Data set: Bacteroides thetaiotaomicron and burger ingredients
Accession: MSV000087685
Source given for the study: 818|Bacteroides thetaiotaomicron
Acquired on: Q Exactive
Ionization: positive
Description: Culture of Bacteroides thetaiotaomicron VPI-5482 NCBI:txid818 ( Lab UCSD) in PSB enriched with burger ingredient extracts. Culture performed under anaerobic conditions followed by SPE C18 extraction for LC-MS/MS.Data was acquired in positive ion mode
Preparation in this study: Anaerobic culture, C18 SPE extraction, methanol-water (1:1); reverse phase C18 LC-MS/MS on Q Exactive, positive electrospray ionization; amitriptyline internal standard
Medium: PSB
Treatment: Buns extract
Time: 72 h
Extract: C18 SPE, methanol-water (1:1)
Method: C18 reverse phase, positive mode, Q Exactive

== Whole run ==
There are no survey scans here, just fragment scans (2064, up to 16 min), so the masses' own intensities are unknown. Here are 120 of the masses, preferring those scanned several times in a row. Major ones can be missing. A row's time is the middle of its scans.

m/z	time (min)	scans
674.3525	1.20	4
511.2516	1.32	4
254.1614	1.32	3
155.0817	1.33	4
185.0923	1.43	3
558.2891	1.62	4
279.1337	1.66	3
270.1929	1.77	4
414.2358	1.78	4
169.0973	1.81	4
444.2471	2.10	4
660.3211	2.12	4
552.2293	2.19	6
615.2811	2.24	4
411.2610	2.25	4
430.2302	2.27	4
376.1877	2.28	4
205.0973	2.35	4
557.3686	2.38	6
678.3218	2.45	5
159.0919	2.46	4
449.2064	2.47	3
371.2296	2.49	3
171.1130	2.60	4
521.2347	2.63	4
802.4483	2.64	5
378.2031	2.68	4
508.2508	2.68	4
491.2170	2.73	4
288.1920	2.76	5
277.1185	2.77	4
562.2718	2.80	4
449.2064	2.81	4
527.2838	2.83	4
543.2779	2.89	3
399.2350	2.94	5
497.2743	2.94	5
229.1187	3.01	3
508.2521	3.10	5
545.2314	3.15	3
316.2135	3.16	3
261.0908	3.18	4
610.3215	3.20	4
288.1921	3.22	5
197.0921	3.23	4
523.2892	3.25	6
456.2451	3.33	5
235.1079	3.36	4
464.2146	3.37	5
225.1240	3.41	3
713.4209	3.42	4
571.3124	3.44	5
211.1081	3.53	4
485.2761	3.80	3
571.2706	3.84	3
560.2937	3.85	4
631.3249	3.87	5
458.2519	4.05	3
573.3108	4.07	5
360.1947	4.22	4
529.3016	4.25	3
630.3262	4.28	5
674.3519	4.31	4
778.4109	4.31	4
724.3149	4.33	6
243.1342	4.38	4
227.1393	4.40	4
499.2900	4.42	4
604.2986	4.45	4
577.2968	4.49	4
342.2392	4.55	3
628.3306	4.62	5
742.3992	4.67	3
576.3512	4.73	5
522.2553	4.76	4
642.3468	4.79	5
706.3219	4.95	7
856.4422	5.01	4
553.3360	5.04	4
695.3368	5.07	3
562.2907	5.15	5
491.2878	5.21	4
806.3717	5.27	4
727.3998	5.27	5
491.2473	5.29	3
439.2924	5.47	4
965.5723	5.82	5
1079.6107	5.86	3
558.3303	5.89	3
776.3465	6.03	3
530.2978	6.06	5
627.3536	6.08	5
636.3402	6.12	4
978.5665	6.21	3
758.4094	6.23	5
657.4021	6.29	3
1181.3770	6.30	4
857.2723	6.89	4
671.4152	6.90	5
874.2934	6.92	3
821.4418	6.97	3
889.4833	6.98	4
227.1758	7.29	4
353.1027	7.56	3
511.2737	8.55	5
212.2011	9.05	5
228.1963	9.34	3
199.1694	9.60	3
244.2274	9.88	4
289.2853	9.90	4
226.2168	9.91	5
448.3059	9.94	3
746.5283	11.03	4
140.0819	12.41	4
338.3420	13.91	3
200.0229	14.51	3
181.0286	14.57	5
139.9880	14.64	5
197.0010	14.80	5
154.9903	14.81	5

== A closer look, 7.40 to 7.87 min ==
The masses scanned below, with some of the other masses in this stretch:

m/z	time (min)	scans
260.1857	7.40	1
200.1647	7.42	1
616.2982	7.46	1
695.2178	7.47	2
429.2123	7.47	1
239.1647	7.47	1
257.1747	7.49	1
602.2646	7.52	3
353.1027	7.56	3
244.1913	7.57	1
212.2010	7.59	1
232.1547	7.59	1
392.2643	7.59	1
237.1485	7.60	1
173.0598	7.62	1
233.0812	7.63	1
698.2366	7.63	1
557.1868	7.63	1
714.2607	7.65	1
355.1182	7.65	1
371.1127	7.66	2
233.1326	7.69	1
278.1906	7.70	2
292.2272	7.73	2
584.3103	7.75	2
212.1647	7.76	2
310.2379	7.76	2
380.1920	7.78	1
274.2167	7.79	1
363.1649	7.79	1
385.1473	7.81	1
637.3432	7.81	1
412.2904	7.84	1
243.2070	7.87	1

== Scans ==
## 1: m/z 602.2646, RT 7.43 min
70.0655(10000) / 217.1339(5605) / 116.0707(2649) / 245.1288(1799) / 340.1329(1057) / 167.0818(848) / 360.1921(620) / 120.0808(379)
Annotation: Likely formula C29H39N5O7S ([M+H]+, ion C29H40N5O7S+). Confidence 0.99. Class: Polypeptides.
Peaks: m/z 340.1329 C15H22N3O4S+; m/z 245.1288 C14H17N2O2+; m/z 217.1339 C13H17N2O+; m/z 167.0818 C8H11N2O2+; m/z 116.0707 C5H10NO2+; m/z 70.0655 C4H8N+
Candidates for C29H39N5O7S [M+H]+, with the chance of each: 0.21 CSCCC(NC(=O)C1CCC(=O)N1)C(=O)N1CCCC1C(=O)NC(Cc1ccccc1)C(=O)N1CCCC1C(=O)O (in silico); 0.79 not listed

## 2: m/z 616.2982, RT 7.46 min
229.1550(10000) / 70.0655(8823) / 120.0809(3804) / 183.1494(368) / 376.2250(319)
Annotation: Likely formula C30H41N5O9 ([M+H]+, ion C30H42N5O9+). Confidence 0.97.
Peaks: m/z 229.1550 C11H21N2O3+; m/z 120.0809 C8H10N+; m/z 70.0655 C4H8N+
Candidates for C30H41N5O9 [M+H]+, with the chance of each: 0.12 CCC(C)C(NC(=O)C1CCCN1C(=O)C(Cc1ccccc1)NC(=O)C(CCC(=O)O)NC(=O)C1CCC(=O)N1)C(=O)O (in silico); 0.09 CC(C)CC(NC(=O)C1CCCN1C(=O)C(Cc1ccccc1)NC(=O)C(CCC(=O)O)NC(=O)C1CCC(=O)N1)C(=O)O (in silico); 0.79 not listed

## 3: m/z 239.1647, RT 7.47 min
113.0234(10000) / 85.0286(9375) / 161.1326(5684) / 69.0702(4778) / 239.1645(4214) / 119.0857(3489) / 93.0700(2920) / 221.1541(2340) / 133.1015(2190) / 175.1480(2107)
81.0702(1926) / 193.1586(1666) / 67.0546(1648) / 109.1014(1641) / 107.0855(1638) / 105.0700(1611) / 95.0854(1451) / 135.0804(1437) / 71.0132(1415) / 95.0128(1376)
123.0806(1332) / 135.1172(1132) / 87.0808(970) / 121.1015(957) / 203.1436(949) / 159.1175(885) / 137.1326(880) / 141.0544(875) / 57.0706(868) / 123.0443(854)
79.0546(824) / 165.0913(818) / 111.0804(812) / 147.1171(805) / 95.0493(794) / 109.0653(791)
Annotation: Ion formula C14H23O3+; adduct and structure open. Confidence 1.00.
Peaks: m/z 239.1645 C14H23O3+ (precursor); m/z 221.1541 C14H21O2+ loss of H2O; m/z 203.1436 C14H19O+ loss of 2 H2O; m/z 193.1586 C13H21O+ loss of CH2O2; m/z 175.1480 C13H19+ loss of CH2O2 + H2O; m/z 165.0913 C10H13O2+ loss of C4H10O; m/z 161.1326 C12H17+ loss of C2H6O3; m/z 159.1175 C12H15+; m/z 147.1171 C11H15+ loss of C3H8O3; m/z 141.0544 C7H9O3+ loss of C7H14; m/z 137.1326 C10H17+ loss of C4H6O3; m/z 135.1172 C10H15+ loss of C4H8O3; m/z 135.0804 C9H11O+ loss of C5H12O2; m/z 133.1015 C10H13+ loss of C4H10O3; m/z 123.0806 C8H11O+ loss of C6H12O2; m/z 123.0443 C7H7O2+ loss of C7H16O; m/z 121.1015 C9H13+ loss of C5H10O3; m/z 119.0857 C9H11+ loss of C5H12O3; m/z 113.0234 C5H5O3+ loss of C9H18; m/z 111.0804 C7H11O+ loss of C7H12O2; m/z 109.1014 C8H13+ loss of C6H10O3; m/z 109.0653 C7H9O+ loss of C7H14O2; m/z 107.0855 C8H11+ loss of C6H12O3; m/z 105.0700 C8H9+ loss of C6H14O3; m/z 95.0854 C7H11+ loss of C7H12O3; m/z 95.0493 C6H7O+ loss of C8H16O2; m/z 95.0128 C5H3O2+ loss of C9H20O; m/z 93.0700 C7H9+ loss of C7H14O3; m/z 87.0808 C5H11O+ loss of C9H12O2; m/z 85.0286 C4H5O2+ loss of C10H18O; m/z 81.0702 C6H9+ loss of C8H14O3; m/z 79.0546 C6H7+ loss of C8H16O3; m/z 71.0132 C3H3O2+ loss of C11H20O; m/z 69.0702 C5H9+ loss of C9H14O3; m/z 67.0546 C5H7+ loss of C9H16O3; m/z 57.0706 C4H9+ loss of C10H14O3

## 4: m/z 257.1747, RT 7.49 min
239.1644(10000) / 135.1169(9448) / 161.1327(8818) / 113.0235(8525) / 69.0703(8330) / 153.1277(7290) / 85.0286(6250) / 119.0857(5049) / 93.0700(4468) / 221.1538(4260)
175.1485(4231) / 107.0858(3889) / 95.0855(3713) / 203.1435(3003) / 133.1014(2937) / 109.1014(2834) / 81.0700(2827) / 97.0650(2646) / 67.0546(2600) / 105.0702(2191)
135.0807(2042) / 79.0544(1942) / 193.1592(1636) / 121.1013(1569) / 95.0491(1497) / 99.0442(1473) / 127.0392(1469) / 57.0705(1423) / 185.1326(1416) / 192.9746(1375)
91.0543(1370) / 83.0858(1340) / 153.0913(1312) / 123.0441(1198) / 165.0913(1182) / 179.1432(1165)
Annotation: Likely formula C14H24O4 ([M+H]+, ion C14H25O4+). Confidence 0.86.
Peaks: m/z 239.1644 C14H23O3+ loss of H2O; m/z 221.1538 C14H21O2+ loss of 2 H2O; m/z 203.1435 C14H19O+ loss of 3 H2O; m/z 193.1592 C13H21O+ loss of CH2O2 + H2O; m/z 185.1326 C14H17+; m/z 179.1432 C12H19O+ loss of C2H6O3; m/z 175.1485 C13H19+; m/z 161.1327 C12H17+; m/z 153.1277 C10H17O+ loss of C4H8O3; m/z 153.0913 C9H13O2+ loss of C5H12O2; m/z 135.1169 C10H15+ loss of C4H10O4; m/z 135.0807 C9H11O+; m/z 133.1014 C10H13+; m/z 127.0392 C6H7O3+ loss of C8H18O; m/z 123.0441 C7H7O2+; m/z 121.1013 C9H13+ loss of C5H12O4; m/z 119.0857 C9H11+; m/z 113.0235 C5H5O3+ loss of C9H20O; m/z 109.1014 C8H13+ loss of C6H12O4; m/z 107.0858 C8H11+ loss of C6H14O4; m/z 105.0702 C8H9+; m/z 99.0442 C5H7O2+ loss of C9H18O2; m/z 97.0650 C6H9O+ loss of C8H16O3; m/z 95.0855 C7H11+ loss of C7H14O4; m/z 95.0491 C6H7O+ loss of C8H18O3; m/z 93.0700 C7H9+ loss of C7H16O4; m/z 91.0543 C7H7+; m/z 85.0286 C4H5O2+ loss of C10H20O2; m/z 83.0858 C6H11+ loss of C8H14O4; m/z 81.0700 C6H9+ loss of C8H16O4; m/z 79.0544 C6H7+ loss of C8H18O4; m/z 69.0703 C5H9+ loss of C9H16O4; m/z 67.0546 C5H7+ loss of C9H18O4; m/z 57.0705 C4H9+

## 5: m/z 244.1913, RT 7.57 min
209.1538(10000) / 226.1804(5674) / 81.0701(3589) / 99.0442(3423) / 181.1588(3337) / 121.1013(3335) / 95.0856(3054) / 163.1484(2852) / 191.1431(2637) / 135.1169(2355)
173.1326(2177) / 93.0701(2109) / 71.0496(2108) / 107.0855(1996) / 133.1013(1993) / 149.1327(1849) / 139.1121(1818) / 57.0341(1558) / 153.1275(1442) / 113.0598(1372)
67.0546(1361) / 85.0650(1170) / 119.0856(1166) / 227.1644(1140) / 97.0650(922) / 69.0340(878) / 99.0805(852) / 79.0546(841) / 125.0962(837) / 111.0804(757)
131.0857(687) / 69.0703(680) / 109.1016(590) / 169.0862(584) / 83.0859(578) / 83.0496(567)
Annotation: Ion formula C13H26NO3+; adduct and structure open. Confidence 1.00.
Peaks: m/z 227.1644 C13H23O3+ loss of NH3; m/z 226.1804 C13H24NO2+ loss of H2O; m/z 209.1538 C13H21O2+ loss of H2O + NH3; m/z 191.1431 C13H19O+ loss of 2 H2O + NH3; m/z 181.1588 C12H21O+ loss of CH5NO2; m/z 173.1326 C13H17+; m/z 163.1484 C12H19+; m/z 153.1275 C10H17O+ loss of C3H9NO2; m/z 149.1327 C11H17+; m/z 139.1121 C9H15O+ loss of C4H11NO2; m/z 135.1169 C10H15+; m/z 133.1013 C10H13+; m/z 131.0857 C10H11+; m/z 125.0962 C8H13O+ loss of C5H13NO2; m/z 121.1013 C9H13+; m/z 119.0856 C9H11+; m/z 113.0598 C6H9O2+ loss of C7H17NO; m/z 111.0804 C7H11O+ loss of C6H15NO2; m/z 109.1016 C8H13+ loss of C5H13NO3; m/z 107.0855 C8H11+; m/z 99.0805 C6H11O+ loss of C7H15NO2; m/z 99.0442 C5H7O2+ loss of C8H19NO; m/z 97.0650 C6H9O+ loss of C7H17NO2; m/z 95.0856 C7H11+ loss of C6H15NO3; m/z 93.0701 C7H9+; m/z 85.0650 C5H9O+ loss of C8H17NO2; m/z 83.0859 C6H11+ loss of C7H15NO3; m/z 83.0496 C5H7O+ loss of C8H19NO2; m/z 81.0701 C6H9+ loss of C7H17NO3; m/z 79.0546 C6H7+; m/z 71.0496 C4H7O+ loss of C9H19NO2; m/z 69.0703 C5H9+ loss of C8H17NO3; m/z 69.0340 C4H5O+ loss of C9H21NO2; m/z 67.0546 C5H7+ loss of C8H19NO3; m/z 57.0341 C3H5O+ loss of C10H21NO2

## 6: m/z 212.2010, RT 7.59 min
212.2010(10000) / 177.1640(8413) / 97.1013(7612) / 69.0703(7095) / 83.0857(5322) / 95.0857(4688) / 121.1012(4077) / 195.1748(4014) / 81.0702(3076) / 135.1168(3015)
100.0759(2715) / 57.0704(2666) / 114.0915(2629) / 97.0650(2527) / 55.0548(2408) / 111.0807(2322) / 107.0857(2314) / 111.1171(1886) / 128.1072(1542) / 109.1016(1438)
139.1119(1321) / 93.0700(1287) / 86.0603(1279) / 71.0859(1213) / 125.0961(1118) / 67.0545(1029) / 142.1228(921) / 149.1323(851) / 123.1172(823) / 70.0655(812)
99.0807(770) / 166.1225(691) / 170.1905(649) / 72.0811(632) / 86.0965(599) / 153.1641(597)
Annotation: Ion formula C13H26NO+; adduct and structure open. Confidence 1.00.
Peaks: m/z 212.2010 C13H26NO+ (precursor); m/z 195.1748 C13H23O+ loss of NH3; m/z 177.1640 C13H21+ loss of H2O + NH3; m/z 170.1905 C11H24N+ loss of C2H2O; m/z 153.1641 C11H21+ loss of C2H5NO; m/z 149.1323 C11H17+; m/z 142.1228 C8H16NO+ loss of C5H10; m/z 139.1119 C9H15O+ loss of C4H11N; m/z 135.1168 C10H15+; m/z 128.1072 C7H14NO+ loss of C6H12; m/z 125.0961 C8H13O+ loss of C5H13N; m/z 123.1172 C9H15+ loss of C4H11NO; m/z 114.0915 C6H12NO+ loss of C7H14; m/z 111.1171 C8H15+ loss of C5H11NO; m/z 111.0807 C7H11O+ loss of C6H15N; m/z 109.1016 C8H13+ loss of C5H13NO; m/z 107.0857 C8H11+; m/z 100.0759 C5H10NO+ loss of C8H16; m/z 99.0807 C6H11O+ loss of C7H15N; m/z 97.1013 C7H13+ loss of C6H13NO; m/z 97.0650 C6H9O+ loss of C7H17N; m/z 95.0857 C7H11+ loss of C6H15NO; m/z 93.0700 C7H9+; m/z 86.0965 C5H12N+ loss of C8H14O; m/z 86.0603 C4H8NO+ loss of C9H18; m/z 83.0857 C6H11+ loss of C7H15NO; m/z 81.0702 C6H9+ loss of C7H17NO; m/z 72.0811 C4H10N+ loss of C9H16O; m/z 71.0859 C5H11+ loss of C8H15NO; m/z 70.0655 C4H8N+ loss of C9H18O; m/z 69.0703 C5H9+ loss of C8H17NO; m/z 67.0545 C5H7+ loss of C8H19NO; m/z 57.0704 C4H9+ loss of C9H17NO; m/z 55.0548 C4H7+ loss of C9H19NO

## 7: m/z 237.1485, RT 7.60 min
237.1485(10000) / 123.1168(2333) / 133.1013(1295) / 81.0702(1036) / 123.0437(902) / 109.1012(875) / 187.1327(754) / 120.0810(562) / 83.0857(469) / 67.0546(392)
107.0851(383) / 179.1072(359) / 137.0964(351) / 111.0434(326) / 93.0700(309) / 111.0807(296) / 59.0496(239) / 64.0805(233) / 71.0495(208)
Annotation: Formula candidates: C14H21O3+ 0.83. Under C14H21O3+: peaks explained: 187.1327 C10H19O3+, 179.1072 C11H15O2+, 137.0964 C9H13O+, 133.1013 C10H13+, 123.1168 C9H15+, 123.0437 C7H7O2+, 111.0807 C7H11O+, 111.0434 C6H7O2+, 109.1012 C8H13+, 107.0851 C8H11+, 93.0700 C7H9+, 83.0857 C6H11+, 81.0702 C6H9+, 71.0495 C4H7O+, 67.0546 C5H7+, 59.0496 C3H7O+.

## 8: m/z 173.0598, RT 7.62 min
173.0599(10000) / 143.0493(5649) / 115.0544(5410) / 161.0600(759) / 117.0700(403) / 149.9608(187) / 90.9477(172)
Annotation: Ion formula C11H9O2+; adduct and structure open. Confidence 1.00.
Peaks: m/z 173.0599 C11H9O2+ (precursor); m/z 143.0493 C10H7O+ loss of CH2O; m/z 117.0700 C9H9+ loss of C2O2; m/z 115.0544 C9H7+ loss of C2H2O2

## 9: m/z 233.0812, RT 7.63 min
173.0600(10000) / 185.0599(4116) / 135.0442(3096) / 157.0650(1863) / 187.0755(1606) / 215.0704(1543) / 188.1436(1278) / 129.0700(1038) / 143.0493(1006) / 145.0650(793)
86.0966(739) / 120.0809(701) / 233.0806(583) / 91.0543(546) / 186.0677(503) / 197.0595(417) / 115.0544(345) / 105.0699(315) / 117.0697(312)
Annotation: Ion formula C13H13O4+; adduct and structure open. Confidence 1.00.
Peaks: m/z 233.0806 C13H13O4+ (precursor); m/z 215.0704 C13H11O3+ loss of H2O; m/z 197.0595 C13H9O2+ loss of 2 H2O; m/z 187.0755 C12H11O2+ loss of CH2O2; m/z 185.0599 C12H9O2+ loss of CH4O2; m/z 173.0600 C11H9O2+ loss of C2H4O2; m/z 157.0650 C11H9O+ loss of C2H4O3; m/z 145.0650 C10H9O+ loss of C3H4O3; m/z 143.0493 C10H7O+ loss of C3H6O3; m/z 135.0442 C8H7O2+ loss of C5H6O2; m/z 129.0700 C10H9+ loss of C3H4O4; m/z 91.0543 C7H7+ loss of C6H6O4

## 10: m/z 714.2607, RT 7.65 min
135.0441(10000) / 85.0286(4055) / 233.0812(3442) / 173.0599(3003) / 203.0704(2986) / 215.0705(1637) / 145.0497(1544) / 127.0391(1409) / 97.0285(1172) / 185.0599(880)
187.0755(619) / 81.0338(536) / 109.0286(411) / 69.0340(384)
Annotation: Likely formula C32H40O17 ([M+NH4]+, ion C32H44NO17+). Confidence 0.99.
Peaks: m/z 233.0812 C13H13O4+; m/z 215.0705 C13H11O3+; m/z 203.0704 C12H11O3+; m/z 187.0755 C12H11O2+; m/z 185.0599 C12H9O2+; m/z 173.0599 C11H9O2+; m/z 145.0497 C6H9O4+; m/z 135.0441 C8H7O2+; m/z 127.0391 C6H7O3+; m/z 109.0286 C6H5O2+; m/z 97.0285 C5H5O2+; m/z 85.0286 C4H5O2+; m/z 81.0338 C5H5O+
Candidates for C32H40O17 [M+NH4]+, with the chance of each: 0.18 Sesamolinol 4'-O-b-glucosyl (1->6)-O-b-glucoside, COc1cc(OC2OCC3C(c4ccc5c(c4)OCO5)OCC23)ccc1OC1OC(COC2OC(CO)C(O)C(O)C2O)C(O)C(O)C1O; 0.82 not listed

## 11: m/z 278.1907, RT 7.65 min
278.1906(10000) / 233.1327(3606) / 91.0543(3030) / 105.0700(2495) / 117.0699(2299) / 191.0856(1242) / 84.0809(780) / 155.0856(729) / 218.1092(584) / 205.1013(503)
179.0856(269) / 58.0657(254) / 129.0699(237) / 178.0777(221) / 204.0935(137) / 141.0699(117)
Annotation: Amitriptyline, C20H23N, [M+H]+, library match (level 2). SMILES CN(C)CCC=C1c2ccccc2CCc2ccccc21.
Peaks: m/z 278.1906 C20H24N+ (precursor); m/z 233.1327 C18H17+ loss of C2H7N; m/z 218.1092 C17H14+•; m/z 205.1013 C16H13+ (*C=C1c2ccccc2CCc2ccccc21); m/z 191.0856 C15H11+ loss of C5H13N; m/z 179.0856 C14H11+ loss of C6H13N; m/z 155.0856 C12H11+ loss of C8H13N; m/z 141.0699 C11H9+ loss of C9H15N; m/z 129.0699 C10H9+ loss of C10H15N; m/z 117.0699 C9H9+ loss of C11H15N; m/z 105.0700 C8H9+ loss of C12H15N; m/z 91.0543 C7H7+ benzyl/tropylium; m/z 84.0809 C5H10N+ loss of C15H14; m/z 58.0657 C3H8N+ dimethyliminium

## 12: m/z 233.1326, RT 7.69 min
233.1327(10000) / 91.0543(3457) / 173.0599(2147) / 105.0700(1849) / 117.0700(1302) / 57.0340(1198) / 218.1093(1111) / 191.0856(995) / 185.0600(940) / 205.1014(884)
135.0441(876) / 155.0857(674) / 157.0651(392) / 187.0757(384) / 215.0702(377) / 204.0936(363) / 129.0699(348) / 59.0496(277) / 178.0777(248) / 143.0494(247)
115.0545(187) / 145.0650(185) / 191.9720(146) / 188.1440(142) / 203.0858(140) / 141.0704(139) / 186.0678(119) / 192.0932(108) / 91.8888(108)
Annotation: Ion formula C18H17+; adduct and structure open. Confidence 0.99.
Peaks: m/z 233.1327 C18H17+ (precursor); m/z 218.1093 C17H14+•; m/z 205.1014 C16H13+ loss of C2H4; m/z 204.0936 C16H12+•; m/z 203.0858 C16H11+ loss of C2H6; m/z 191.0856 C15H11+ loss of C3H6; m/z 155.0857 C12H11+ loss of C6H6; m/z 141.0704 C11H9+ loss of C7H8; m/z 129.0699 C10H9+ loss of C8H8; m/z 117.0700 C9H9+ loss of C9H8; m/z 115.0545 C9H7+ loss of C9H10; m/z 105.0700 C8H9+ loss of C10H8; m/z 91.0543 C7H7+ loss of C11H10

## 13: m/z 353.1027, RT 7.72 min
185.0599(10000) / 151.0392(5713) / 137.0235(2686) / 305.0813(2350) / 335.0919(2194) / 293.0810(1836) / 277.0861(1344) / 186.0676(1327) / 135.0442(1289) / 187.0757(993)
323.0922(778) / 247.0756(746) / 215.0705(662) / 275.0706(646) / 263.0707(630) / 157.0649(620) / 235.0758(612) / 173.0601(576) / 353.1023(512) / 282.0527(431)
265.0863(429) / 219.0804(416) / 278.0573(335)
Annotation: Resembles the [M+H-H2O]+ spectrum of Sesamin (c1cc2c(cc1C1OCC3C(c4ccc5c(c4)OCO5)OCC13)OCO2, m/z 337.1071); the precursor differs by +O. That gives C20H17O6+. Treat the relationship as a lead only.
Peaks: m/z 353.1023 C20H17O6+ (precursor); m/z 335.0919 C20H15O5+ loss of H2O; m/z 323.0922 C19H15O5+ loss of CH2O; m/z 305.0813 C19H13O4+ loss of CH4O2; m/z 293.0810 C18H13O4+ loss of C2H4O2; m/z 277.0861 C18H13O3+ loss of C2H4O3; m/z 275.0706 C18H11O3+ loss of C2H6O3; m/z 265.0863 C17H13O3+ loss of C3H4O3; m/z 263.0707 C17H11O3+ loss of C3H6O3; m/z 247.0756 C17H11O2+ loss of C3H6O4; m/z 235.0758 C16H11O2+ loss of C4H6O4; m/z 219.0804 C16H11O+ loss of C4H6O5; m/z 215.0705 C13H11O3+ loss of C7H6O3; m/z 187.0757 C12H11O2+ loss of C8H6O4; m/z 185.0599 C12H9O2+ loss of C8H8O4; m/z 173.0601 C11H9O2+ loss of C9H8O4; m/z 157.0649 C11H9O+ loss of C9H8O5; m/z 151.0392 C8H7O3+; m/z 135.0442 C8H7O2+

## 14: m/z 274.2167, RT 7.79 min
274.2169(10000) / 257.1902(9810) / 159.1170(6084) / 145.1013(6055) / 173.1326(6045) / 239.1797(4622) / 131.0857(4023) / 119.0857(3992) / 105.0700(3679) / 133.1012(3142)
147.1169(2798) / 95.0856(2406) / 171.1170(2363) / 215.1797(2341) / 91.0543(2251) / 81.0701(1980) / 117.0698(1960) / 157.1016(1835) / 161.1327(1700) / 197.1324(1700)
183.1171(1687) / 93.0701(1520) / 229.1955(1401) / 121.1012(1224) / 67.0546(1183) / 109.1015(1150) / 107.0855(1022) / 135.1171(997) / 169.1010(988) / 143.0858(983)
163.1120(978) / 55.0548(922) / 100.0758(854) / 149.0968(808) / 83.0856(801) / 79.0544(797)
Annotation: Ion formula C18H28NO+; adduct and structure open. Confidence 0.99.
Peaks: m/z 274.2169 C18H28NO+ (precursor); m/z 257.1902 C18H25O+ loss of NH3; m/z 239.1797 C18H23+ loss of H2O + NH3; m/z 229.1955 C17H25+ loss of CH3NO; m/z 215.1797 C16H23+ loss of C2H5NO; m/z 197.1324 C15H17+; m/z 173.1326 C13H17+ loss of C5H11NO; m/z 171.1170 C13H15+ loss of C5H13NO; m/z 163.1120 C11H15O+ loss of C7H13N; m/z 161.1327 C12H17+ loss of C6H11NO; m/z 159.1170 C12H15+ loss of C6H13NO; m/z 157.1016 C12H13+ loss of C6H15NO; m/z 149.0968 C10H13O+ loss of C8H15N; m/z 147.1169 C11H15+ loss of C7H13NO; m/z 145.1013 C11H13+ loss of C7H15NO; m/z 143.0858 C11H11+ loss of C7H17NO; m/z 135.1171 C10H15+ loss of C8H13NO; m/z 133.1012 C10H13+ loss of C8H15NO; m/z 131.0857 C10H11+ loss of C8H17NO; m/z 121.1012 C9H13+ loss of C9H15NO; m/z 119.0857 C9H11+ loss of C9H17NO; m/z 117.0698 C9H9+ loss of C9H19NO; m/z 109.1015 C8H13+ loss of C10H15NO; m/z 107.0855 C8H11+ loss of C10H17NO; m/z 105.0700 C8H9+ loss of C10H19NO; m/z 100.0758 C5H10NO+ loss of C13H18; m/z 95.0856 C7H11+ loss of C11H17NO; m/z 93.0701 C7H9+ loss of C11H19NO; m/z 91.0543 C7H7+ loss of C11H21NO; m/z 83.0856 C6H11+ loss of C12H17NO; m/z 81.0701 C6H9+ loss of C12H19NO; m/z 79.0544 C6H7+ loss of C12H21NO; m/z 67.0546 C5H7+; m/z 55.0548 C4H7+

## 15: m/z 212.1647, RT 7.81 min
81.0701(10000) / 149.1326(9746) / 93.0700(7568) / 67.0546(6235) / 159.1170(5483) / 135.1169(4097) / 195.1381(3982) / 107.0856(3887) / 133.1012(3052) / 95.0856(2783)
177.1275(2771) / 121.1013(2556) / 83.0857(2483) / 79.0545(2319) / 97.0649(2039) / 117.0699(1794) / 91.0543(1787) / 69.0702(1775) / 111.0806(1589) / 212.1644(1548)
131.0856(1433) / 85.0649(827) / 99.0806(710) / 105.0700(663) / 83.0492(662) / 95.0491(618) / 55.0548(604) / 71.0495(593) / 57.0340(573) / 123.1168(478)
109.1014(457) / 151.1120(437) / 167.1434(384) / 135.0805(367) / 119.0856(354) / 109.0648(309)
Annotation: Ion formula C12H22NO2+; adduct and structure open. Confidence 1.00.
Peaks: m/z 212.1644 C12H22NO2+ (precursor); m/z 195.1381 C12H19O2+ loss of NH3; m/z 177.1275 C12H17O+ loss of H2O + NH3; m/z 159.1170 C12H15+ loss of 2 H2O + NH3; m/z 151.1120 C10H15O+ loss of C2H7NO; m/z 149.1326 C11H17+ loss of CH5NO2; m/z 135.1169 C10H15+ loss of C2H7NO2; m/z 133.1012 C10H13+; m/z 131.0856 C10H11+; m/z 123.1168 C9H15+ loss of C3H7NO2; m/z 121.1013 C9H13+ loss of C3H9NO2; m/z 117.0699 C9H9+; m/z 111.0806 C7H11O+ loss of C5H11NO; m/z 109.1014 C8H13+ loss of C4H9NO2; m/z 107.0856 C8H11+ loss of C4H11NO2; m/z 105.0700 C8H9+; m/z 99.0806 C6H11O+ loss of C6H11NO; m/z 97.0649 C6H9O+ loss of C6H13NO; m/z 95.0856 C7H11+ loss of C5H11NO2; m/z 95.0491 C6H7O+ loss of C6H15NO; m/z 93.0700 C7H9+ loss of C5H13NO2; m/z 91.0543 C7H7+; m/z 85.0649 C5H9O+ loss of C7H13NO; m/z 83.0857 C6H11+ loss of C6H11NO2; m/z 83.0492 C5H7O+ loss of C7H15NO; m/z 81.0701 C6H9+ loss of C6H13NO2; m/z 79.0545 C6H7+ loss of C6H15NO2; m/z 71.0495 C4H7O+ loss of C8H15NO; m/z 69.0702 C5H9+ loss of C7H13NO2; m/z 67.0546 C5H7+ loss of C7H15NO2; m/z 57.0340 C3H5O+ loss of C9H17NO; m/z 55.0548 C4H7+ loss of C8H15NO2

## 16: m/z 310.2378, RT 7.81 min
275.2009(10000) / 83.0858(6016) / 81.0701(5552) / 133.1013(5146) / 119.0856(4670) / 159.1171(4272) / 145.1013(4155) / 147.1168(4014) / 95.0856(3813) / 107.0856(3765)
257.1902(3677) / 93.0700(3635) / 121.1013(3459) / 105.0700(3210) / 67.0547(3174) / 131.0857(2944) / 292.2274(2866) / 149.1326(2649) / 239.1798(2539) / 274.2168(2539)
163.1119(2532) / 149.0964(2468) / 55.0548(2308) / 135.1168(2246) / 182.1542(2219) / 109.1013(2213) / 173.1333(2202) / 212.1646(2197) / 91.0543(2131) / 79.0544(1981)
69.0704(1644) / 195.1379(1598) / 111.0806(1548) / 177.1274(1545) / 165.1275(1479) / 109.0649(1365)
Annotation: Ion formula C18H32NO3+; adduct and structure open. Confidence 0.99.
Peaks: m/z 292.2274 C18H30NO2+ loss of H2O; m/z 275.2009 C18H27O2+ loss of H2O + NH3; m/z 274.2168 C18H28NO+ loss of 2 H2O; m/z 257.1902 C18H25O+ loss of 2 H2O + NH3; m/z 239.1798 C18H23+; m/z 212.1646 C12H22NO2+ loss of C6H10O; m/z 195.1379 C12H19O2+ loss of C6H13NO; m/z 182.1542 C11H20NO+ loss of C7H12O2; m/z 177.1274 C12H17O+ loss of C6H15NO2; m/z 165.1275 C11H17O+ loss of C7H15NO2; m/z 163.1119 C11H15O+ loss of C7H17NO2; m/z 159.1171 C12H15+; m/z 149.1326 C11H17+ loss of C7H15NO3; m/z 149.0964 C10H13O+ loss of C8H19NO2; m/z 147.1168 C11H15+ loss of C7H17NO3; m/z 145.1013 C11H13+; m/z 135.1168 C10H15+ loss of C8H17NO3; m/z 133.1013 C10H13+ loss of C8H19NO3; m/z 131.0857 C10H11+; m/z 121.1013 C9H13+ loss of C9H19NO3; m/z 119.0856 C9H11+ loss of C9H21NO3; m/z 111.0806 C7H11O+ loss of C11H21NO2; m/z 109.1013 C8H13+; m/z 109.0649 C7H9O+; m/z 107.0856 C8H11+; m/z 105.0700 C8H9+; m/z 95.0856 C7H11+; m/z 93.0700 C7H9+; m/z 91.0543 C7H7+; m/z 83.0858 C6H11+; m/z 81.0701 C6H9+; m/z 79.0544 C6H7+; m/z 69.0704 C5H9+; m/z 67.0547 C5H7+; m/z 55.0548 C4H7+

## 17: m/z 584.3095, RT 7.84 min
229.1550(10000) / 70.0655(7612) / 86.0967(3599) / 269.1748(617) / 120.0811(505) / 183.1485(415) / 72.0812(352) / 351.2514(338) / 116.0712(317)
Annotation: Likely formula C30H41N5O7 ([M+H]+, ion C30H42N5O7+). Confidence 0.94. Class: Polypeptides.
Peaks: m/z 269.1748 C15H25O4+; m/z 229.1550 C11H21N2O3+; m/z 183.1485 C10H19N2O+; m/z 120.0811 C8H10N+; m/z 86.0967 C5H12N+; m/z 70.0655 C4H8N+
Candidates for C30H41N5O7 [M+H]+, with the chance of each: 0.11 CCC(C)C(NC(=O)C1CCCN1C(=O)C(Cc1ccccc1)NC(=O)C1CCCN1C(=O)C1CCC(=O)N1)C(=O)O (in silico); 0.03 CC(C)CC(NC(=O)C1CCCN1C(=O)C(Cc1ccccc1)NC(=O)C1CCCN1C(=O)C1CCC(=O)N1)C(=O)O (in silico); 0.86 not listed

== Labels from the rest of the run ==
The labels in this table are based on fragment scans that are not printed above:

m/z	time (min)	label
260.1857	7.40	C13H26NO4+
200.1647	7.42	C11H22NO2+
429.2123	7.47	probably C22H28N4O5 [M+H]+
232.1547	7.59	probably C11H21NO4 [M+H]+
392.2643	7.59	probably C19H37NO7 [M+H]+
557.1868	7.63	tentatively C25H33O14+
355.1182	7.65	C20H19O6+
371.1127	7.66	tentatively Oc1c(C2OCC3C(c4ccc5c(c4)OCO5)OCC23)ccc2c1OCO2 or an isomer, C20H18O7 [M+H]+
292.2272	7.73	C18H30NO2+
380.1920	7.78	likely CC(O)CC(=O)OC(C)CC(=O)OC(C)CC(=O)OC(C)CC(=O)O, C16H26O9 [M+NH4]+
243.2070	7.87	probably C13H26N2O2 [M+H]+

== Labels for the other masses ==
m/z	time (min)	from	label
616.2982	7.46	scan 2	probably C30H41N5O9 [M+H]+
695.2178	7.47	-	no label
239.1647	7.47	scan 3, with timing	probably [M+H-H2O]+ of the molecule that gives 257.1747 (C14H24O4)
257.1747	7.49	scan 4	probably C14H24O4 [M+H]+
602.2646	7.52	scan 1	probably C29H39N5O7S [M+H]+
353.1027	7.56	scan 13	C20H17O6+
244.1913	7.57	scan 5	C13H26NO3+
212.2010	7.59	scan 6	C13H26NO+
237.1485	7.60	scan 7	no label
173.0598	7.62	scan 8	C11H9O2+
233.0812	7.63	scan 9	C13H13O4+
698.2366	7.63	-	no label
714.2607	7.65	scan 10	probably C32H40O17 [M+NH4]+
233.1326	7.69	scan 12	C18H17+
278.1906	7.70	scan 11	putatively Amitriptyline, C20H23N [M+H]+
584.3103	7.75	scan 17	probably C30H41N5O7 [M+H]+
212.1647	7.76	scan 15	C12H22NO2+
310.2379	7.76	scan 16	C18H32NO3+
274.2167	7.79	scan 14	C18H28NO+
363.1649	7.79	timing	probably [M+H]+ of the molecule that gives 380.1920 (C16H26O9)
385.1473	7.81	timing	probably [M+Na]+ of the molecule that gives 380.1920 (C16H26O9)
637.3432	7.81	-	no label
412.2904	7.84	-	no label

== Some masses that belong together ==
- At 7.49 min, 2 masses probably come from one molecule, C14H24O4: 257.1747 [M+H]+ and 239.1647 [M+H-H2O]+.
- At 7.78 min, 3 masses probably come from one molecule, likely CC(O)CC(=O)OC(C)CC(=O)OC(C)CC(=O)OC(C)CC(=O)O (C16H26O9): 380.1920 [M+NH4]+, 363.1649 [M+H]+ and 385.1473 [M+Na]+.